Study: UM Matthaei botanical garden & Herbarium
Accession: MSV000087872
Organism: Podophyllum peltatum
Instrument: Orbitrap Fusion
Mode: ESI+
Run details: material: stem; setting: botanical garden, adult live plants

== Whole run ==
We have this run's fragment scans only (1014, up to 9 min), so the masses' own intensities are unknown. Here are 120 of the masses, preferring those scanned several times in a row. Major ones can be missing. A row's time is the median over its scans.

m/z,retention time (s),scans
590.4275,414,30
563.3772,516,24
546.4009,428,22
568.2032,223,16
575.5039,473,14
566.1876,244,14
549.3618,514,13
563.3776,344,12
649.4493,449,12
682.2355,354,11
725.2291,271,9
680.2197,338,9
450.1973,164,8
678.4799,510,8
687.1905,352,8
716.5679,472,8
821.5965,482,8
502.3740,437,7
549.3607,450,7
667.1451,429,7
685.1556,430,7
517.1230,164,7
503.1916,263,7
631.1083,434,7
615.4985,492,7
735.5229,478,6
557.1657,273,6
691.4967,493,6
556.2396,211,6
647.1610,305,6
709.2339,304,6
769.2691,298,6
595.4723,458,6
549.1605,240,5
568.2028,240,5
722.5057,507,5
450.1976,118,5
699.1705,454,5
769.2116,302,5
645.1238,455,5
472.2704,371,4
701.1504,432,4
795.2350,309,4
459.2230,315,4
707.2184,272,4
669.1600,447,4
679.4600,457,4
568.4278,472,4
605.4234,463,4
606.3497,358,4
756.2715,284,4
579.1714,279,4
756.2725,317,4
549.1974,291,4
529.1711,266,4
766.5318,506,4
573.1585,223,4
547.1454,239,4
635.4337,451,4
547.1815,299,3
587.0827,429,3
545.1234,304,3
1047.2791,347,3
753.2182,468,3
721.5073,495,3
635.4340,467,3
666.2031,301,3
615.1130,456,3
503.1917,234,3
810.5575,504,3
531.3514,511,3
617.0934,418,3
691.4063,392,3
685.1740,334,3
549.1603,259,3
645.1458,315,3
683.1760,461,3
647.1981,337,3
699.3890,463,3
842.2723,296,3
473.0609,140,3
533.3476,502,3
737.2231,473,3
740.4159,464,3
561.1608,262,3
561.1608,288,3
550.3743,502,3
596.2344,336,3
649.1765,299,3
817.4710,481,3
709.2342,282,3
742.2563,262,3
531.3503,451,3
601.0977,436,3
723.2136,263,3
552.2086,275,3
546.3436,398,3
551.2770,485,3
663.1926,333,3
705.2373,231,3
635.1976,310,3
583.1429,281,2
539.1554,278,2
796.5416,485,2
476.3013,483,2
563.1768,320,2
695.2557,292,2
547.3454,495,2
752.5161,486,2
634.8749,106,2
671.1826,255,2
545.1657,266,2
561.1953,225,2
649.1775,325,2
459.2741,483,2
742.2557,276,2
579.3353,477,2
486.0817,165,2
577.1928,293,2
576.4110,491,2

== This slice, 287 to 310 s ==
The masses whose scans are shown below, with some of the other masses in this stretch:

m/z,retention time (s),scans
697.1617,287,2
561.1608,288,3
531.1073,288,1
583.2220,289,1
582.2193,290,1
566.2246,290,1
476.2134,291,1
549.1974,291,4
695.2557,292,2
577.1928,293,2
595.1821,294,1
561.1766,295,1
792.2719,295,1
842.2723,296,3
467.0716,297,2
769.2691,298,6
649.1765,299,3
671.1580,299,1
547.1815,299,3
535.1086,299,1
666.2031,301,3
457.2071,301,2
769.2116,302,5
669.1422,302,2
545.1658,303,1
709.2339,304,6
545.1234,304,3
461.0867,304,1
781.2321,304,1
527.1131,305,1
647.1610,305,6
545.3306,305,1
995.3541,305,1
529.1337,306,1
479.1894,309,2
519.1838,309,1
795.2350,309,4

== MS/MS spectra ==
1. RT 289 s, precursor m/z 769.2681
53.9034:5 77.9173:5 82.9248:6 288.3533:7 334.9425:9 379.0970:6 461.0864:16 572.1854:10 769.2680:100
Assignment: Ion C37H46NaO16+, likely [M+Na]+ of C37H46O16; structure open. This scan alone may not settle the call.
Assigned peaks:
m/z 769.2680 precursor
m/z 572.1854 C27H33NaO12+•
m/z 461.0864 C23H18NaO9+
m/z 379.0970 C25H15O4+
Ranked candidates for C37H46O16 [M+Na]+:
COc1cc(C2OCC3C(c4cc(OC)c(OC(CO)C(O)c5ccc(OC6OC(CO)C(O)C(O)C6O)c(OC)c5)c(OC)c4)OCC23)ccc1O (in silico): 13%
COc1cc(C2OC(c3cc(OC)c(OC(CO)C(O)c4ccc(OC5OC(CO)C(O)C(O)C5O)c(OC)c4)c(OC)c3)C3COCC23)ccc1O: 4%
other: 83%

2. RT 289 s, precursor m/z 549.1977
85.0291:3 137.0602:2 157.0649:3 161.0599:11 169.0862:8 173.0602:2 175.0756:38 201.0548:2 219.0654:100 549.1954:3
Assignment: Composition C27H33O12+; not identified further. Likely class: Lignan glycosides.
Assigned peaks:
m/z 549.1954 precursor
m/z 219.0654 C12H11O4+
m/z 175.0756 C11H11O2+
m/z 169.0862 C9H13O3+
m/z 161.0599 C10H9O2+

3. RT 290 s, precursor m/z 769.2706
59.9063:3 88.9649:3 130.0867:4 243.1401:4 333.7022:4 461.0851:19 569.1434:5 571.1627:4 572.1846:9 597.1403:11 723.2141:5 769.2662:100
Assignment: Ion C37H46NaO16+, likely [M+Na]+ of C37H46O16; structure open. This scan alone may not settle the call.
Assigned peaks:
m/z 769.2662 precursor
m/z 597.1403 C24H30NaO16+
m/z 572.1846 C27H33NaO12+•
m/z 571.1627 C23H32NaO15+
m/z 461.0851 C23H18NaO9+
Ranked candidates for C37H46O16 [M+Na]+:
COc1cc(C2OCC3C(c4cc(OC)c(OC(CO)C(O)c5ccc(OC6OC(CO)C(O)C(O)C6O)c(OC)c5)c(OC)c4)OCC23)ccc1O (in silico): 11%
COc1cc(C2OC(c3cc(OC)c(OC(CO)C(O)c4ccc(OC5OC(CO)C(O)C(O)C5O)c(OC)c4)c(OC)c3)C3COCC23)ccc1O: 4%
other: 85%

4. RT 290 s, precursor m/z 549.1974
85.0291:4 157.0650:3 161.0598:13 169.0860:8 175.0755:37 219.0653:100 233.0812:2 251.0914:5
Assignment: Composition C27H33O12+; not identified further. Likely class: Lignan glycosides.
Assigned peaks:
m/z 251.0914 C13H15O5+
m/z 219.0653 C12H11O4+
m/z 175.0755 C11H11O2+
m/z 169.0860 C9H13O3+
m/z 161.0598 C10H9O2+

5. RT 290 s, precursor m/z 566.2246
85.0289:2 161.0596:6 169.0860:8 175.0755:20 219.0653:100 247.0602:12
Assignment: Tentative composition C27H36NO12+.
Assigned peaks:
m/z 247.0602 C13H11O5+
m/z 219.0653 C12H11O4+
m/z 175.0755 C11H11O2+
m/z 169.0860 C9H13O3+
m/z 161.0596 C10H9O2+

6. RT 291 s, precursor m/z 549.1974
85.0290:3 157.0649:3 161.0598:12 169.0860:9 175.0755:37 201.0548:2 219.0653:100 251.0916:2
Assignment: Composition C27H33O12+; not identified further. Likely class: Lignan glycosides.
Assigned peaks:
m/z 219.0653 C12H11O4+
m/z 175.0755 C11H11O2+
m/z 169.0860 C9H13O3+
m/z 161.0598 C10H9O2+

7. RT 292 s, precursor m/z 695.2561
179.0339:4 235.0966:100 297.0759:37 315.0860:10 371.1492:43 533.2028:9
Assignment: Ion C33H43O16+, likely [M+H]+ of C33H42O16; structure open. Likely class: Flavonoids.
Assigned peaks:
m/z 533.2028 C27H33O11+
m/z 371.1492 C21H23O6+
m/z 315.0860 C17H15O6+
m/z 297.0759 C17H13O5+
m/z 235.0966 C13H15O4+
m/z 179.0339 C9H7O4+

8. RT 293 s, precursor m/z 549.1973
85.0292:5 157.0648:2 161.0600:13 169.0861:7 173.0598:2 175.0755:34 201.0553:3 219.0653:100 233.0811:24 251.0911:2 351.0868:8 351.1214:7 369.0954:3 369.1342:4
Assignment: Ion C27H33O12+, likely [M+H]+ of C27H32O12; structure open. Likely class: Lignan glycosides.
Assigned peaks:
m/z 369.1342 C21H21O6+
m/z 351.1214 C21H19O5+
m/z 233.0811 C13H13O4+
m/z 219.0653 C12H11O4+
m/z 175.0755 C11H11O2+
m/z 169.0861 C9H13O3+
m/z 161.0600 C10H9O2+
m/z 85.0292 C4H5O2+

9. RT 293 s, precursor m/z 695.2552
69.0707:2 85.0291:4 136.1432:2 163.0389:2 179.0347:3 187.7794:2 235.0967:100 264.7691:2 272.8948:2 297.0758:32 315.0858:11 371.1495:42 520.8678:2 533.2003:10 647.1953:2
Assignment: Ion C33H43O16+, likely [M+H]+ of C33H42O16; structure open.
Assigned peaks:
m/z 533.2003 C27H33O11+
m/z 371.1495 C21H23O6+
m/z 315.0858 C17H15O6+
m/z 297.0758 C17H13O5+
m/z 235.0967 C13H15O4+

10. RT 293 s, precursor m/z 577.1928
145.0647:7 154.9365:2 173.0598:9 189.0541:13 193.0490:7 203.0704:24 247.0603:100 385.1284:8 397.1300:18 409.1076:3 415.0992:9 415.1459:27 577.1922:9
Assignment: [M+H]+ of C28H32O13; probably beta-Peltatin-5-o-glucopyranoside, COc1cc(C2c3cc4c(c(OC5OC(CO)C(O)C(O)C5O)c3CC3COC(=O)C32)OCO4)cc(OC)c1OC or a near isomer.
Assigned peaks:
m/z 577.1922 precursor
m/z 397.1300 C22H21O7+
m/z 385.1284 C21H21O7+
m/z 247.0603 C13H11O5+
m/z 203.0704 C12H11O3+
m/z 193.0490 C10H9O4+
m/z 189.0541 C11H9O3+
m/z 173.0598 C11H9O2+
m/z 145.0647 C10H9O+
Ranked candidates for C28H32O13 [M+H]+:
beta-Peltatin-5-o-glucopyranoside, COc1cc(C2c3cc4c(c(OC5OC(CO)C(O)C(O)C5O)c3CC3COC(=O)C32)OCO4)cc(OC)c1OC: 47%
Podophyllotoxin, glucoside, COc1cc(C2c3cc4c(cc3C(OC3OC(CO)C(O)C(O)C3O)C3COC(=O)C23)OCO4)cc(OC)c1OC: 5%
other: 48%

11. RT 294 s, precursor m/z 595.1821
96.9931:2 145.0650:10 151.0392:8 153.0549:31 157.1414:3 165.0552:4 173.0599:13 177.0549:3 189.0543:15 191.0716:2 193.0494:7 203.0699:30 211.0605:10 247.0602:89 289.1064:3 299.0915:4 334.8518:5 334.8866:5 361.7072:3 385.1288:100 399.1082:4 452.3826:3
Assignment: Low-mass fragments fit 153.0549 C8H9O3+. Candidate ion formulas, none certain: C31H31O12+, score 0.44.

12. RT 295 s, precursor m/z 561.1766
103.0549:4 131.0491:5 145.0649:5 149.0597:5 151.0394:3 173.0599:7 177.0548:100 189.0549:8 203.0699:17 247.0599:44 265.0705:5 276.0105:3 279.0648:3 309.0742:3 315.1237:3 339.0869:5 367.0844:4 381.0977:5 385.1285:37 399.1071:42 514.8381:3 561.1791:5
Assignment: Candidate ion formulas, none certain: C31H29O10+, score 0.67. The first would be C31H28O10 as [M+H]+. Under C31H29O10+: fragment formulas: 399.1071 C21H19O8+, 385.1285 C21H21O7+, 381.0977 C21H17O7+, 339.0869 C19H15O6+, 265.0705 C13H13O6+, 247.0599 C13H11O5+, 203.0699 C12H11O3+, 189.0549 C11H9O3+, 177.0548 C10H9O3+, 173.0599 C11H9O2+, 149.0597 C9H9O2+, 145.0649 C10H9O+, 131.0491 C9H7O+.

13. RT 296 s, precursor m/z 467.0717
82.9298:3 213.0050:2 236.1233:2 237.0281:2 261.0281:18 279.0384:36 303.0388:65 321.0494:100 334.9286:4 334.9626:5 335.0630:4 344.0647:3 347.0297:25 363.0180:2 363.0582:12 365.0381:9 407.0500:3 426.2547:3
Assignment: Candidate ion formulas, none certain: C22H15N2O10+, score 0.23.

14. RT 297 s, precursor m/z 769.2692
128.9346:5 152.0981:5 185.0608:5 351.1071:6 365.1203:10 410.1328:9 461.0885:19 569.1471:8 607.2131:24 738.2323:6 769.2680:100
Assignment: Ion C37H46NaO16+, likely [M+Na]+ of C37H46O16; structure open. Likely class: Lignan glycosides. This scan alone may not settle the call.
Assigned peaks:
m/z 769.2680 precursor
m/z 607.2131 C31H36NaO11+
m/z 569.1471 C23H30NaO15+
m/z 461.0885 C16H22NaO14+
m/z 410.1328 C21H23NaO7+•
m/z 365.1203 C16H22NaO8+
m/z 185.0608 C12H9O2+

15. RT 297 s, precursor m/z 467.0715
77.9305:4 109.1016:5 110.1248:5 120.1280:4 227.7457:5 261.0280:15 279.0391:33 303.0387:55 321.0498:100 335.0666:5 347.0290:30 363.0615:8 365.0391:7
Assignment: Candidate ion formulas, none certain: C18H21NaO11P+, score 0.39; C13H25O14P2+, score 0.28; C22H15N2O10+, score 0.11.

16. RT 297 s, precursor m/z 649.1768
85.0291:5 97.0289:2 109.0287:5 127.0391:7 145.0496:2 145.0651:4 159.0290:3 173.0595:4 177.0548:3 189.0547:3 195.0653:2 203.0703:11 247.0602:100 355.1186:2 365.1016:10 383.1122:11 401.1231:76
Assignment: Ion C30H33O16+, likely [M+H]+ of C30H32O16; structure open.
Assigned peaks:
m/z 401.1231 C21H21O8+
m/z 383.1122 C21H19O7+
m/z 365.1016 C21H17O6+
m/z 247.0602 C13H11O5+
m/z 203.0703 C12H11O3+
m/z 173.0595 C11H9O2+
m/z 145.0651 C10H9O+
m/z 127.0391 C6H7O3+
m/z 109.0287 C6H5O2+
m/z 85.0291 C4H5O2+

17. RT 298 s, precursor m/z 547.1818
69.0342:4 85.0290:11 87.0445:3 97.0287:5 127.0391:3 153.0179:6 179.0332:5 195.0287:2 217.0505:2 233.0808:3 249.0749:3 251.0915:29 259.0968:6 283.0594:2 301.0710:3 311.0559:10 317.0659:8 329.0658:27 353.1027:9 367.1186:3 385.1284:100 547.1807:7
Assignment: Ion C27H31O12+, likely [M+H]+ of C27H30O12; structure open.
Assigned peaks:
m/z 547.1807 precursor
m/z 385.1284 C21H21O7+
m/z 353.1027 C20H17O6+
m/z 329.0658 C17H13O7+
m/z 317.0659 C16H13O7+
m/z 311.0559 C17H11O6+
m/z 259.0968 C15H15O4+
m/z 251.0915 C13H15O5+
m/z 179.0332 C9H7O4+
m/z 153.0179 C7H5O4+
m/z 97.0287 C5H5O2+
m/z 85.0290 C4H5O2+

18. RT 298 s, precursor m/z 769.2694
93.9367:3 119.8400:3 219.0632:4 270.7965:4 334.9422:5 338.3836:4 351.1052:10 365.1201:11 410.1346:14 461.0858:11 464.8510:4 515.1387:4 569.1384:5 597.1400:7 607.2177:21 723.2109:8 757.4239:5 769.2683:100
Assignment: Ion C37H46NaO16+, likely [M+Na]+ of C37H46O16; structure open. Likely class: Lignan glycosides. This scan alone may not settle the call.
Assigned peaks:
m/z 769.2683 precursor
m/z 461.0858 C23H18NaO9+
m/z 365.1201 C16H22NaO8+
m/z 351.1052 C15H20NaO8+
m/z 219.0632 C10H12NaO4+

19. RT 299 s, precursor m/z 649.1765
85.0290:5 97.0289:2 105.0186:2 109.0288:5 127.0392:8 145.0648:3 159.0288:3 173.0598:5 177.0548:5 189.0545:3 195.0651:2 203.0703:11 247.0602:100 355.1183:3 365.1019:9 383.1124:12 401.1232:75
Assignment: Ion C30H33O16+, likely [M+H]+ of C30H32O16; structure open.
Assigned peaks:
m/z 401.1232 C21H21O8+
m/z 383.1124 C21H19O7+
m/z 365.1019 C21H17O6+
m/z 247.0602 C13H11O5+
m/z 203.0703 C12H11O3+
m/z 177.0548 C10H9O3+
m/z 173.0598 C11H9O2+
m/z 127.0392 C6H7O3+
m/z 109.0288 C6H5O2+
m/z 85.0290 C4H5O2+

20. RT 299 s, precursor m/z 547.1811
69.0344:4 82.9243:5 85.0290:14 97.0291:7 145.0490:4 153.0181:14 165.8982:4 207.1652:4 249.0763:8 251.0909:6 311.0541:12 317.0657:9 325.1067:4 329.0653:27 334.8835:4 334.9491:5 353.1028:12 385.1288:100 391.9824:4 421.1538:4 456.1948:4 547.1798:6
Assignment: Composition C27H31O12+; not identified further.
Assigned peaks:
m/z 547.1798 precursor
m/z 385.1288 C21H21O7+
m/z 353.1028 C20H17O6+
m/z 329.0653 C17H13O7+
m/z 317.0657 C16H13O7+
m/z 311.0541 C17H11O6+
m/z 251.0909 C13H15O5+
m/z 249.0763 C13H13O5+
m/z 153.0181 C7H5O4+
m/z 97.0291 C5H5O2+
m/z 85.0290 C4H5O2+
m/z 69.0344 C4H5O+

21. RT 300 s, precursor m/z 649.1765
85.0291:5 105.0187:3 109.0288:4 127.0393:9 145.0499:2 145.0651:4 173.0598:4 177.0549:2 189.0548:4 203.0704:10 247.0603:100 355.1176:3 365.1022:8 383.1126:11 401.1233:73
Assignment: Ion C30H33O16+, likely [M+H]+ of C30H32O16; structure open.
Assigned peaks:
m/z 401.1233 C21H21O8+
m/z 383.1126 C21H19O7+
m/z 365.1022 C21H17O6+
m/z 247.0603 C13H11O5+
m/z 203.0704 C12H11O3+
m/z 127.0393 C6H7O3+
m/z 109.0288 C6H5O2+
m/z 85.0291 C4H5O2+

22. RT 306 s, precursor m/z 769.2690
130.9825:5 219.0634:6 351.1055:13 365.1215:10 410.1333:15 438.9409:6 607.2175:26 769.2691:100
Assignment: Ion C37H46NaO16+, likely [M+Na]+ of C37H46O16; structure open.
Assigned peaks:
m/z 769.2691 precursor
m/z 410.1333 C21H23NaO7+•
m/z 365.1215 C16H22NaO8+
m/z 351.1055 C15H20NaO8+
m/z 219.0634 C10H12NaO4+
Ranked candidates for C37H46O16 [M+Na]+:
COc1cc(C2OCC3C(c4cc(OC)c(OC(CO)C(O)c5ccc(OC6OC(CO)C(O)C(O)C6O)c(OC)c5)c(OC)c4)OCC23)ccc1O (in silico): 14%
COc1cc(C2OC(c3cc(OC)c(OC(CO)C(O)c4ccc(OC5OC(CO)C(O)C(O)C5O)c(OC)c4)c(OC)c3)C3COCC23)ccc1O: 4%
other: 82%

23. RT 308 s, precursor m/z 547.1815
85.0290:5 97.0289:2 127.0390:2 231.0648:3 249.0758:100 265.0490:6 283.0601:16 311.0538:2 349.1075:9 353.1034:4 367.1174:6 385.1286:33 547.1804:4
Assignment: Tentative composition C27H31O12+.
Assigned peaks:
m/z 547.1804 precursor
m/z 385.1286 C21H21O7+
m/z 367.1174 C21H19O6+
m/z 349.1075 C21H17O5+
m/z 283.0601 C16H11O5+
m/z 265.0490 C16H9O4+
m/z 249.0758 C13H13O5+
m/z 85.0290 C4H5O2+

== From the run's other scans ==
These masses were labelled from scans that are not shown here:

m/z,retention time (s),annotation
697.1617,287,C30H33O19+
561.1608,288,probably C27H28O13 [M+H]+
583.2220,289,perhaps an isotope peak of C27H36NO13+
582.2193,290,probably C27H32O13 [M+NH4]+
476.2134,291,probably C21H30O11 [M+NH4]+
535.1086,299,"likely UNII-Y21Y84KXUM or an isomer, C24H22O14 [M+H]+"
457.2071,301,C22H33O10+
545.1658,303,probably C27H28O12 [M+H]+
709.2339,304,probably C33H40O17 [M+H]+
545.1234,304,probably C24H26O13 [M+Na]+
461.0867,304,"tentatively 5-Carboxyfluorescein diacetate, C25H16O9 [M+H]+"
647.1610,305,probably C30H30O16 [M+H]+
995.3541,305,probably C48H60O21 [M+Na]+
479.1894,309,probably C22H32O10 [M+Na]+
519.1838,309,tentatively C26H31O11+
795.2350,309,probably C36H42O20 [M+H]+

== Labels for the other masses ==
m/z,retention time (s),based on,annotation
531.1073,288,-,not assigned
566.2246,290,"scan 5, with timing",probably [M+NH4]+ of the molecule that gives 549.1974 (C27H32O12)
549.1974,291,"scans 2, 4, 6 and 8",probably C27H32O12 [M+H]+
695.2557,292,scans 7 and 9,probably C33H42O16 [M+H]+
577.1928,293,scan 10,"likely beta-Peltatin-5-o-glucopyranoside or an isomer, C28H32O13 [M+H]+"
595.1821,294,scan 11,not assigned
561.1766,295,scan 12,not assigned
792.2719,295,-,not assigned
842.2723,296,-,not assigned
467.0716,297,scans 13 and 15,not assigned
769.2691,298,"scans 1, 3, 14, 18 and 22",probably C37H46O16 [M+Na]+
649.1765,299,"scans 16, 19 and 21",probably C30H32O16 [M+H]+
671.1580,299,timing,probably [M+Na]+ of the molecule that gives 649.1765 (C30H32O16)
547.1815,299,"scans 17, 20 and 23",probably C27H30O12 [M+H]+
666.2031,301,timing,probably [M+NH4]+ of the molecule that gives 649.1765 (C30H32O16)
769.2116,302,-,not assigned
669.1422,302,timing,probably [M+Na]+ of the molecule that gives 647.1610 (C30H30O16)
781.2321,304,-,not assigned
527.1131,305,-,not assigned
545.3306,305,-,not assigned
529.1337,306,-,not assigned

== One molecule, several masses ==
- At 291 s, 2 masses probably come from one molecule, C27H32O12: 549.1974 [M+H]+ and 566.2246 [M+NH4]+.
- At 299 s, 3 masses probably come from one molecule, C30H32O16: 649.1765 [M+H]+, 671.1580 [M+Na]+ and 666.2031 [M+NH4]+.
- At 305 s, 2 masses probably come from one molecule, C30H30O16: 647.1610 [M+H]+ and 669.1422 [M+Na]+.